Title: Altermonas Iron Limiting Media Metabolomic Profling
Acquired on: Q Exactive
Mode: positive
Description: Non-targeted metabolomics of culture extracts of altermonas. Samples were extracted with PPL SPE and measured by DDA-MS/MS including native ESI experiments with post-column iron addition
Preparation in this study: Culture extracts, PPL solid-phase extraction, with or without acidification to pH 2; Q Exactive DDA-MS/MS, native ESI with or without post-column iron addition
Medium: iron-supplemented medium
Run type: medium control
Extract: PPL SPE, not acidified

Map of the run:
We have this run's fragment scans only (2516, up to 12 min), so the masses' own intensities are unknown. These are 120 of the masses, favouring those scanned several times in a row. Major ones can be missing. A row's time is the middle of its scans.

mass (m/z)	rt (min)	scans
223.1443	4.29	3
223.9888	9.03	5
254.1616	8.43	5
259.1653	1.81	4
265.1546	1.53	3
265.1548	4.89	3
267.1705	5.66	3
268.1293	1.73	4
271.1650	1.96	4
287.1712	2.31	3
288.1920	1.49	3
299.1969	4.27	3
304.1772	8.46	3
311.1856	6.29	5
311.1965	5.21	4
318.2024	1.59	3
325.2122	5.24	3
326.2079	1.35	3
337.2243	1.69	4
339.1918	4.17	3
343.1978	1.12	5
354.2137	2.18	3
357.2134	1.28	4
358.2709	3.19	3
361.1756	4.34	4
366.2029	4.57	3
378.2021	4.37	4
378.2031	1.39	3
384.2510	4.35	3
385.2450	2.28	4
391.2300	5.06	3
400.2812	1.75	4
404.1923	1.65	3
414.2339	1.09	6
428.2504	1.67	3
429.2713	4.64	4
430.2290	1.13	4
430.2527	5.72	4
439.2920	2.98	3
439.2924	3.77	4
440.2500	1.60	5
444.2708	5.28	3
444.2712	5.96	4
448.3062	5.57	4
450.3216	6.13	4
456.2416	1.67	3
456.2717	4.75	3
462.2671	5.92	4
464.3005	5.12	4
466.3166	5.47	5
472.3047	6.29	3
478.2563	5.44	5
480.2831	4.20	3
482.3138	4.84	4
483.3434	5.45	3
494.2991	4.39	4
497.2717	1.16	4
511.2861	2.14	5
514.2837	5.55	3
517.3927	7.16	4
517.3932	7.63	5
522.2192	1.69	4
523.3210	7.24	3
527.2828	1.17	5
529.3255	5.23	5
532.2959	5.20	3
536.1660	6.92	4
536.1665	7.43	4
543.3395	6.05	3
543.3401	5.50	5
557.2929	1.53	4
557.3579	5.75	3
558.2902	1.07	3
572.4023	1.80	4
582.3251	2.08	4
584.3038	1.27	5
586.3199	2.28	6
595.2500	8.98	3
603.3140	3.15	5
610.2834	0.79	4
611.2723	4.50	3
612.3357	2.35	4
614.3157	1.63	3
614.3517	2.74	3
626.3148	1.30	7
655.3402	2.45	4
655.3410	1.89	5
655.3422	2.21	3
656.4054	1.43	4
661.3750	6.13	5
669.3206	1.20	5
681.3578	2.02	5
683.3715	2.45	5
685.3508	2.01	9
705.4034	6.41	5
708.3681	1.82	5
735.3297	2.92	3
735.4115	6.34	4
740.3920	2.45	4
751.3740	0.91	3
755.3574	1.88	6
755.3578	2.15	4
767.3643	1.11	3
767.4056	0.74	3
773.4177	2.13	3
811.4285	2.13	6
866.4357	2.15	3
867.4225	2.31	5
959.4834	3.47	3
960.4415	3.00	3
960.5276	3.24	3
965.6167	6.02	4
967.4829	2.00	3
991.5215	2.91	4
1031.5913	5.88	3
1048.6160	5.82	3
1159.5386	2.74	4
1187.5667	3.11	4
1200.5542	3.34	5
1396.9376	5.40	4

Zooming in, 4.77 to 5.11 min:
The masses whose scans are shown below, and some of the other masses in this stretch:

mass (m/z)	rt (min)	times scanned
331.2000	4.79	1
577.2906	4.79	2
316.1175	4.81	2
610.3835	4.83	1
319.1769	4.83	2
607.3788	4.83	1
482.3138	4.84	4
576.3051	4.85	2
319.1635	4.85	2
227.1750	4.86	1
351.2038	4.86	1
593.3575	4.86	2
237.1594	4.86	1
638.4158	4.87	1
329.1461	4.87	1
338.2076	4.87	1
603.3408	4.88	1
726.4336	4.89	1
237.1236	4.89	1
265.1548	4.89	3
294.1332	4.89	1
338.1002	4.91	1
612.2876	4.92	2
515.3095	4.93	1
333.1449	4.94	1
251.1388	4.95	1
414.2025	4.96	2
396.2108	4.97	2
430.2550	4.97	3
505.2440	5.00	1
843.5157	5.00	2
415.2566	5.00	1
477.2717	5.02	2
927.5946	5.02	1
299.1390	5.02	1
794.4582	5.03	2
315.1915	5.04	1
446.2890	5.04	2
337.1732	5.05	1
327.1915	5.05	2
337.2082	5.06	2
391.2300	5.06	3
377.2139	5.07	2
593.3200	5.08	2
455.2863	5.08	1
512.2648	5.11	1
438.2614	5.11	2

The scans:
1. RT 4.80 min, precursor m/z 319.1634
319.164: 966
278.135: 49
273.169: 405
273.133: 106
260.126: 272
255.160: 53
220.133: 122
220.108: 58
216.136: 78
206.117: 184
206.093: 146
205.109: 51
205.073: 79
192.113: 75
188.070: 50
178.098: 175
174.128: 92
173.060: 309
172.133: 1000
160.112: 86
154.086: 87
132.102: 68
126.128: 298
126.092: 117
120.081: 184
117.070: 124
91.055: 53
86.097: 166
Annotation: Composition C15H24N2NaO4+; not identified further. Another ion of the same compound would help confirm this.
Peaks:
86.097 C5H12N+
91.055 C7H7+
117.070 C9H9+
120.081 C8H10N+
126.092 C7H12NO+
126.128 C8H16N+
132.102 C6H14NO2+
154.086 C8H12NO2+
160.112 C11H14N+
172.133 C9H18NO2+
173.060 C11H9O2+
174.128 C12H16N+
206.117 C12H16NO2+
216.136 C12H19NNaO+
220.133 C13H18NO2+
255.160 C14H23O4+
260.126 C13H19NNaO3+
273.133 C14H20NNaO3+•
319.164 precursor

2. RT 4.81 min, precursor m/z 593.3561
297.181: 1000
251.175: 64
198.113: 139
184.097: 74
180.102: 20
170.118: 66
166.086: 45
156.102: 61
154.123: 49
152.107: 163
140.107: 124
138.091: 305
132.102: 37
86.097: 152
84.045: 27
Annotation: Possibly a dimer of the ion at 297.181. Fragments with one fitting formula: 156.102 C8H14NO2+, 152.107 C9H14NO+, 140.107 C8H14NO+, 138.091 C8H12NO+, 86.097 C5H12N+. Often a marker: 86.097 (leucine or isoleucine immonium); isomers are possible.

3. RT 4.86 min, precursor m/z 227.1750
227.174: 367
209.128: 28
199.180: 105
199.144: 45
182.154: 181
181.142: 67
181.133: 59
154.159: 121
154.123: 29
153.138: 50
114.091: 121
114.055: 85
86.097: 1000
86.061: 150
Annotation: C12H23N2O2+; most likely C12H22N2O2 as [M+H]+. No structure assigned. Class: Carboxylic acids and derivatives.
Candidates for C12H22N2O2 [M+H]+, with the chance of each:
Cyclo(L-leucyl-leucyl), CC(C)CC1NC(=O)C(CC(C)C)NC1=O, p=0.42
Cyclo-(Leu-Ile), CCC(C)C1N=C(O)C(CC(C)C)N=C1O, p=0.10
cyclo(L-isoleucyl-isoleucyl), CCC(C)C1NC(=O)C(C(C)CC)NC1=O, p=0.06
other, p=0.42
Peaks:
86.061 C4H8NO+
86.097 C5H12N+
114.055 C5H8NO2+
114.091 C6H12NO+
153.138 C9H17N2+
154.159 C10H20N+
181.133 C10H17N2O+
182.154 C11H20NO+
199.144 C10H19N2O2+
199.180 C11H23N2O+
227.174 precursor

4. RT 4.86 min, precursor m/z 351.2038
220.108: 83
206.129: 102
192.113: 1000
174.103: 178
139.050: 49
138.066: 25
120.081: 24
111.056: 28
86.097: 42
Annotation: Tentative composition C17H27N4O4+.
Peaks:
86.097 C5H12N+
139.050 C6H7N2O2+
174.103 C10H12N3+
192.113 C10H14N3O+
206.129 C11H16N3O+
220.108 C11H14N3O2+

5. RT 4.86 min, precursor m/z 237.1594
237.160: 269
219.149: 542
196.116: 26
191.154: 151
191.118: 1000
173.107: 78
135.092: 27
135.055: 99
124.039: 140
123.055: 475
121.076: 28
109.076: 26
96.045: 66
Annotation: Composition C13H21N2O2+; not identified further.
Peaks:
96.045 C5H6NO+
123.055 C6H7N2O+
124.039 C6H6NO2+
135.055 C7H7N2O+
173.107 C11H13N2+
191.118 C11H15N2O+
191.154 C12H19N2+
219.149 C13H19N2O+
237.160 precursor

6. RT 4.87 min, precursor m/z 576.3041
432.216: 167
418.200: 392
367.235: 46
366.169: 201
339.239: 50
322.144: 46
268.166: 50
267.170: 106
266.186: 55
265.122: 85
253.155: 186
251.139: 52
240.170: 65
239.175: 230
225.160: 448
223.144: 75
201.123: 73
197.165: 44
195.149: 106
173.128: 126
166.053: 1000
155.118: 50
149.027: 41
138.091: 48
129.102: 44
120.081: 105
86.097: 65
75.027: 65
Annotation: Fragments with one fitting formula: 155.118 C8H15N2O+, 120.081 C8H10N+, 86.097 C5H12N+.

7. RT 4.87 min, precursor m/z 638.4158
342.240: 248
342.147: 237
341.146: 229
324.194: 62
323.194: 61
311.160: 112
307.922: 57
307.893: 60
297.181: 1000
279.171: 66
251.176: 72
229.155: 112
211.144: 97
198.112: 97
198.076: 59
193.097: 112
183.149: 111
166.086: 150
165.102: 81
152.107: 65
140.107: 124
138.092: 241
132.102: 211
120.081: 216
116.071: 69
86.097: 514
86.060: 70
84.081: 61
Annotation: Fragments with one fitting formula: 138.092 C8H12NO+, 132.102 C6H14NO2+, 120.081 C8H10N+, 116.071 C5H10NO2+, 86.097 C5H12N+, 86.060 C4H8NO+, 84.081 C5H10N+. Often a marker: 120.081 (phenylalanine immonium), 86.097 (leucine or isoleucine immonium); isomers are possible. Formula candidates: C37H56N3O6+ 0.13.

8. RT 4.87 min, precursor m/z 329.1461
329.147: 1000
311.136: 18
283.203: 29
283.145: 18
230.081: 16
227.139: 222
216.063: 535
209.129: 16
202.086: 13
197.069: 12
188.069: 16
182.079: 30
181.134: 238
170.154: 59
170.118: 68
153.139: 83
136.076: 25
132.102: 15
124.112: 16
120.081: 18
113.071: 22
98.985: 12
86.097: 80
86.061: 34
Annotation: C16H22N2NaO4+; most likely C16H22N2O4 as [M+Na]+. No structure assigned. Class: Carboxylic acids and derivatives.
Peaks:
86.061 C4H8NO+
86.097 C5H12N+
113.071 C5H9N2O+
136.076 C8H10NO+
153.139 C9H17N2+
170.118 C9H16NO2+
170.154 C10H20NO+
181.134 C10H17N2O+
182.079 C7H13NNaO3+
216.063 C10H11NNaO3+
227.139 C11H19N2O3+
329.147 precursor

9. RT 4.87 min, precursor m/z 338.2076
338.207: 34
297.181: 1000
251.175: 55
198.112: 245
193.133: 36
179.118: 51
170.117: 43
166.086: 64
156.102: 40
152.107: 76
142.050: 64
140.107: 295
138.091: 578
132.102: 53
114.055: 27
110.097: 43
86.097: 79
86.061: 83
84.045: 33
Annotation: Composition C17H28N3O4+; not identified further. Another ion of the same compound would help confirm this.
Peaks:
86.061 C4H8NO+
86.097 C5H12N+
110.097 C7H12N+
132.102 C6H14NO2+
138.091 C8H12NO+
140.107 C8H14NO+
142.050 C6H8NO3+
152.107 C9H14NO+
156.102 C8H14NO2+
166.086 C9H12NO2+
170.117 C9H16NO2+
179.118 C10H15N2O+
198.112 C10H16NO3+
251.175 C14H23N2O2+
297.181 C15H25N2O4+
338.207 precursor

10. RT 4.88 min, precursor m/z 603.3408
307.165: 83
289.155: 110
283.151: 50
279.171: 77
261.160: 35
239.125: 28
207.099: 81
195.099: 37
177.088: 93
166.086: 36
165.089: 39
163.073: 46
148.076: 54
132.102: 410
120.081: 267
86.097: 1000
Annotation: Fragments with one fitting formula: 132.102 C6H14NO2+, 120.081 C8H10N+, 86.097 C5H12N+. Often a marker: 120.081 (phenylalanine immonium), 86.097 (leucine or isoleucine immonium); isomers are possible.

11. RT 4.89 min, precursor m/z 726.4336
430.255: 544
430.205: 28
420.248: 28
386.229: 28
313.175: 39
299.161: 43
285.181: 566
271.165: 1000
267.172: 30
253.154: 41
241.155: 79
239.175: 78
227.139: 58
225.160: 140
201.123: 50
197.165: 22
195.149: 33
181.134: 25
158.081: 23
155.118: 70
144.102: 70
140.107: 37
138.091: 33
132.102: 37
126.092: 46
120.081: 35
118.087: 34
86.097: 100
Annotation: Fragments with one fitting formula: 155.118 C8H15N2O+, 144.102 C7H14NO2+, 86.097 C5H12N+. Formula candidates: C40H60N3O9+ 0.08.

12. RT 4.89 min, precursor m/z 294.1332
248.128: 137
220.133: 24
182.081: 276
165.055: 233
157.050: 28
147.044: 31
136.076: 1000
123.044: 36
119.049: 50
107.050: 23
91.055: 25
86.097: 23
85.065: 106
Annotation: C15H20NO5+; most likely C15H19NO5 as [M+H]+. No structure assigned. Class: Carboxylic acids and derivatives.
Peaks:
85.065 C5H9O+
119.049 C8H7O+
136.076 C8H10NO+
165.055 C9H9O3+
182.081 C9H12NO3+
248.128 C14H18NO3+

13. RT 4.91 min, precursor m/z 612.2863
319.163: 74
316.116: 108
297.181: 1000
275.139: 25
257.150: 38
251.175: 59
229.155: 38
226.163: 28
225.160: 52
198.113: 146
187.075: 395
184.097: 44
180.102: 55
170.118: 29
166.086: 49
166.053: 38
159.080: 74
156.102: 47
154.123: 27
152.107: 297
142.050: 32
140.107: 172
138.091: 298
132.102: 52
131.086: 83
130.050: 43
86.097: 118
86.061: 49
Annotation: Fragments with one fitting formula: 152.107 C9H14NO+, 140.107 C8H14NO+, 138.091 C8H12NO+, 132.102 C6H14NO2+, 131.086 C10H11+, 86.097 C5H12N+.

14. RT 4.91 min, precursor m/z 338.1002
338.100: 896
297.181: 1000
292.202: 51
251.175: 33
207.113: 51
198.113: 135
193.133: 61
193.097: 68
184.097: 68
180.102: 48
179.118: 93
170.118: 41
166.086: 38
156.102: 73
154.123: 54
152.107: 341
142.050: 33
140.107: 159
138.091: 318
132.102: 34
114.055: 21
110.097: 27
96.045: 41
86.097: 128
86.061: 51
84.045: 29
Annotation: Composition C17H17NNaO5+; not identified further. Another ion of the same compound would help confirm this.

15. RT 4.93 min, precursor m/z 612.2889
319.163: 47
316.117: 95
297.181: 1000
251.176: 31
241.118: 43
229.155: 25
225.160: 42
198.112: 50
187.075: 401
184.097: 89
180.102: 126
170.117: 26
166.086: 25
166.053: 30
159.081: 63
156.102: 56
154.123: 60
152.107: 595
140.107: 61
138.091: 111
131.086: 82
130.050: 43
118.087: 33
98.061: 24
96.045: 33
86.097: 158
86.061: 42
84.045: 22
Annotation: Fragments with one fitting formula: 156.102 C8H14NO2+, 154.123 C9H16NO+, 152.107 C9H14NO+, 140.107 C8H14NO+, 138.091 C8H12NO+, 131.086 C10H11+, 86.097 C5H12N+. Often a marker: 86.097 (leucine or isoleucine immonium); isomers are possible.

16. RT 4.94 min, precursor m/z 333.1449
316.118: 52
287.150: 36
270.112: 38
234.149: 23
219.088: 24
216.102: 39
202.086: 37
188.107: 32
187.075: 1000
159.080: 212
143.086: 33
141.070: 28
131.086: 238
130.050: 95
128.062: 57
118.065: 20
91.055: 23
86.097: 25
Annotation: Composition C17H21N2O5+; not identified further. Class: Carboxylic acids and derivatives.
Peaks:
130.050 C5H8NO3+
131.086 C10H11+
159.080 C11H11O+
187.075 C12H11O2+
316.118 C17H18NO5+

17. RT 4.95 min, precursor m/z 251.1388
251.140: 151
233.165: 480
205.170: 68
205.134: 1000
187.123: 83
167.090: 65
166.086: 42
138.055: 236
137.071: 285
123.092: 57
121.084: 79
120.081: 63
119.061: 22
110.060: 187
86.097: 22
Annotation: C13H19N2O3+; most likely C13H18N2O3 as [M+H]+. No structure assigned. Class: Carboxylic acids and derivatives.
Peaks:
110.060 C6H8NO+
120.081 C8H10N+
123.092 C7H11N2+
137.071 C7H9N2O+
138.055 C7H8NO2+
166.086 C9H12NO2+
187.123 C12H15N2+
205.134 C12H17N2O+
251.140 precursor

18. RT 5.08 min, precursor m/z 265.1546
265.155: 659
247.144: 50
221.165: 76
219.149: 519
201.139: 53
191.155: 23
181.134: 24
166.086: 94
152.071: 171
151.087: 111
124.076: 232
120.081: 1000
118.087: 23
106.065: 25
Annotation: C14H21N2O3+; most likely C14H20N2O3 as [M+H]+. No structure assigned. Class: Carboxylic acids and derivatives.
Peaks:
120.081 C8H10N+
124.076 C7H10NO+
151.087 C8H11N2O+
152.071 C8H10NO2+
166.086 C9H12NO2+
201.139 C13H17N2+
219.149 C13H19N2O+
221.165 C13H21N2O+
247.144 C14H19N2O2+
265.155 precursor

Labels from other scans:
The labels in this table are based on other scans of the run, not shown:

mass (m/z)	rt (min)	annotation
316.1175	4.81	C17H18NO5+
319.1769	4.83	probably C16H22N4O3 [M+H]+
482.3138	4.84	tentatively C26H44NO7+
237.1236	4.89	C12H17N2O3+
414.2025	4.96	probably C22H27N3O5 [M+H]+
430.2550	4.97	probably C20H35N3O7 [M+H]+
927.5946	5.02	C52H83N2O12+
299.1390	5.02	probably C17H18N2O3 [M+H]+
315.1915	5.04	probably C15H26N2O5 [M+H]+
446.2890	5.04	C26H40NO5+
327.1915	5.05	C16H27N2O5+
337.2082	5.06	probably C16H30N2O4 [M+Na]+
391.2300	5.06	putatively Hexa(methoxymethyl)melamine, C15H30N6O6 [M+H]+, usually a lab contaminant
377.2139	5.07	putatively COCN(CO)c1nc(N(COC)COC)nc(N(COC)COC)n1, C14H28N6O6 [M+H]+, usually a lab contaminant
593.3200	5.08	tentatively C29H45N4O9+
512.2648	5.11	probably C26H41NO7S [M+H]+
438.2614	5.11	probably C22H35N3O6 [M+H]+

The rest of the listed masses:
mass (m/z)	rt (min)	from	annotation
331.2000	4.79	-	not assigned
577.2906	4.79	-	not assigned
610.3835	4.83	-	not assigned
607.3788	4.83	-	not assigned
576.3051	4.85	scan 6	not assigned
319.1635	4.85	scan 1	probably C15H24N2NaO4+
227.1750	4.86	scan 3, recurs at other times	probably C12H22N2O2 [M+H]+ (perhaps background, or a peak's tail)
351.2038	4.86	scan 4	tentatively C17H27N4O4+
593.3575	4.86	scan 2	not assigned
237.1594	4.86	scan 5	C13H21N2O2+
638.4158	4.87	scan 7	not assigned
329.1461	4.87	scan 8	probably C16H22N2O4 [M+Na]+
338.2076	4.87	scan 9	probably C17H28N3O4+
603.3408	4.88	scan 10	not assigned
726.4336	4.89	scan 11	not assigned
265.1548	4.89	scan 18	probably C14H20N2O3 [M+H]+
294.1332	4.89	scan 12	probably C15H19NO5 [M+H]+
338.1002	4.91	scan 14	probably C17H17NNaO5+
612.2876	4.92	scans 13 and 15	not assigned
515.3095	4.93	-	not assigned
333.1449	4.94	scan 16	C17H21N2O5+
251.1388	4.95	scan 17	probably C13H18N2O3 [M+H]+
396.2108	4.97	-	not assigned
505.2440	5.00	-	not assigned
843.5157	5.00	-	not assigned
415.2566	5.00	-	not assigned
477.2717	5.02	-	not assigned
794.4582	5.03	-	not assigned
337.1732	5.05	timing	probably [M+Na]+ of the molecule that gives 315.1915 (C15H26N2O5)
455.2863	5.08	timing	probably [M+NH4]+ of the molecule that gives 438.2614 (C22H35N3O6)

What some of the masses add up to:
- At 5.04 min, 2 masses probably come from one molecule, C15H26N2O5: 315.1915 [M+H]+ and 337.1732 [M+Na]+.
- At 5.11 min, 2 masses probably come from one molecule, C22H35N3O6: 438.2614 [M+H]+ and 455.2863 [M+NH4]+.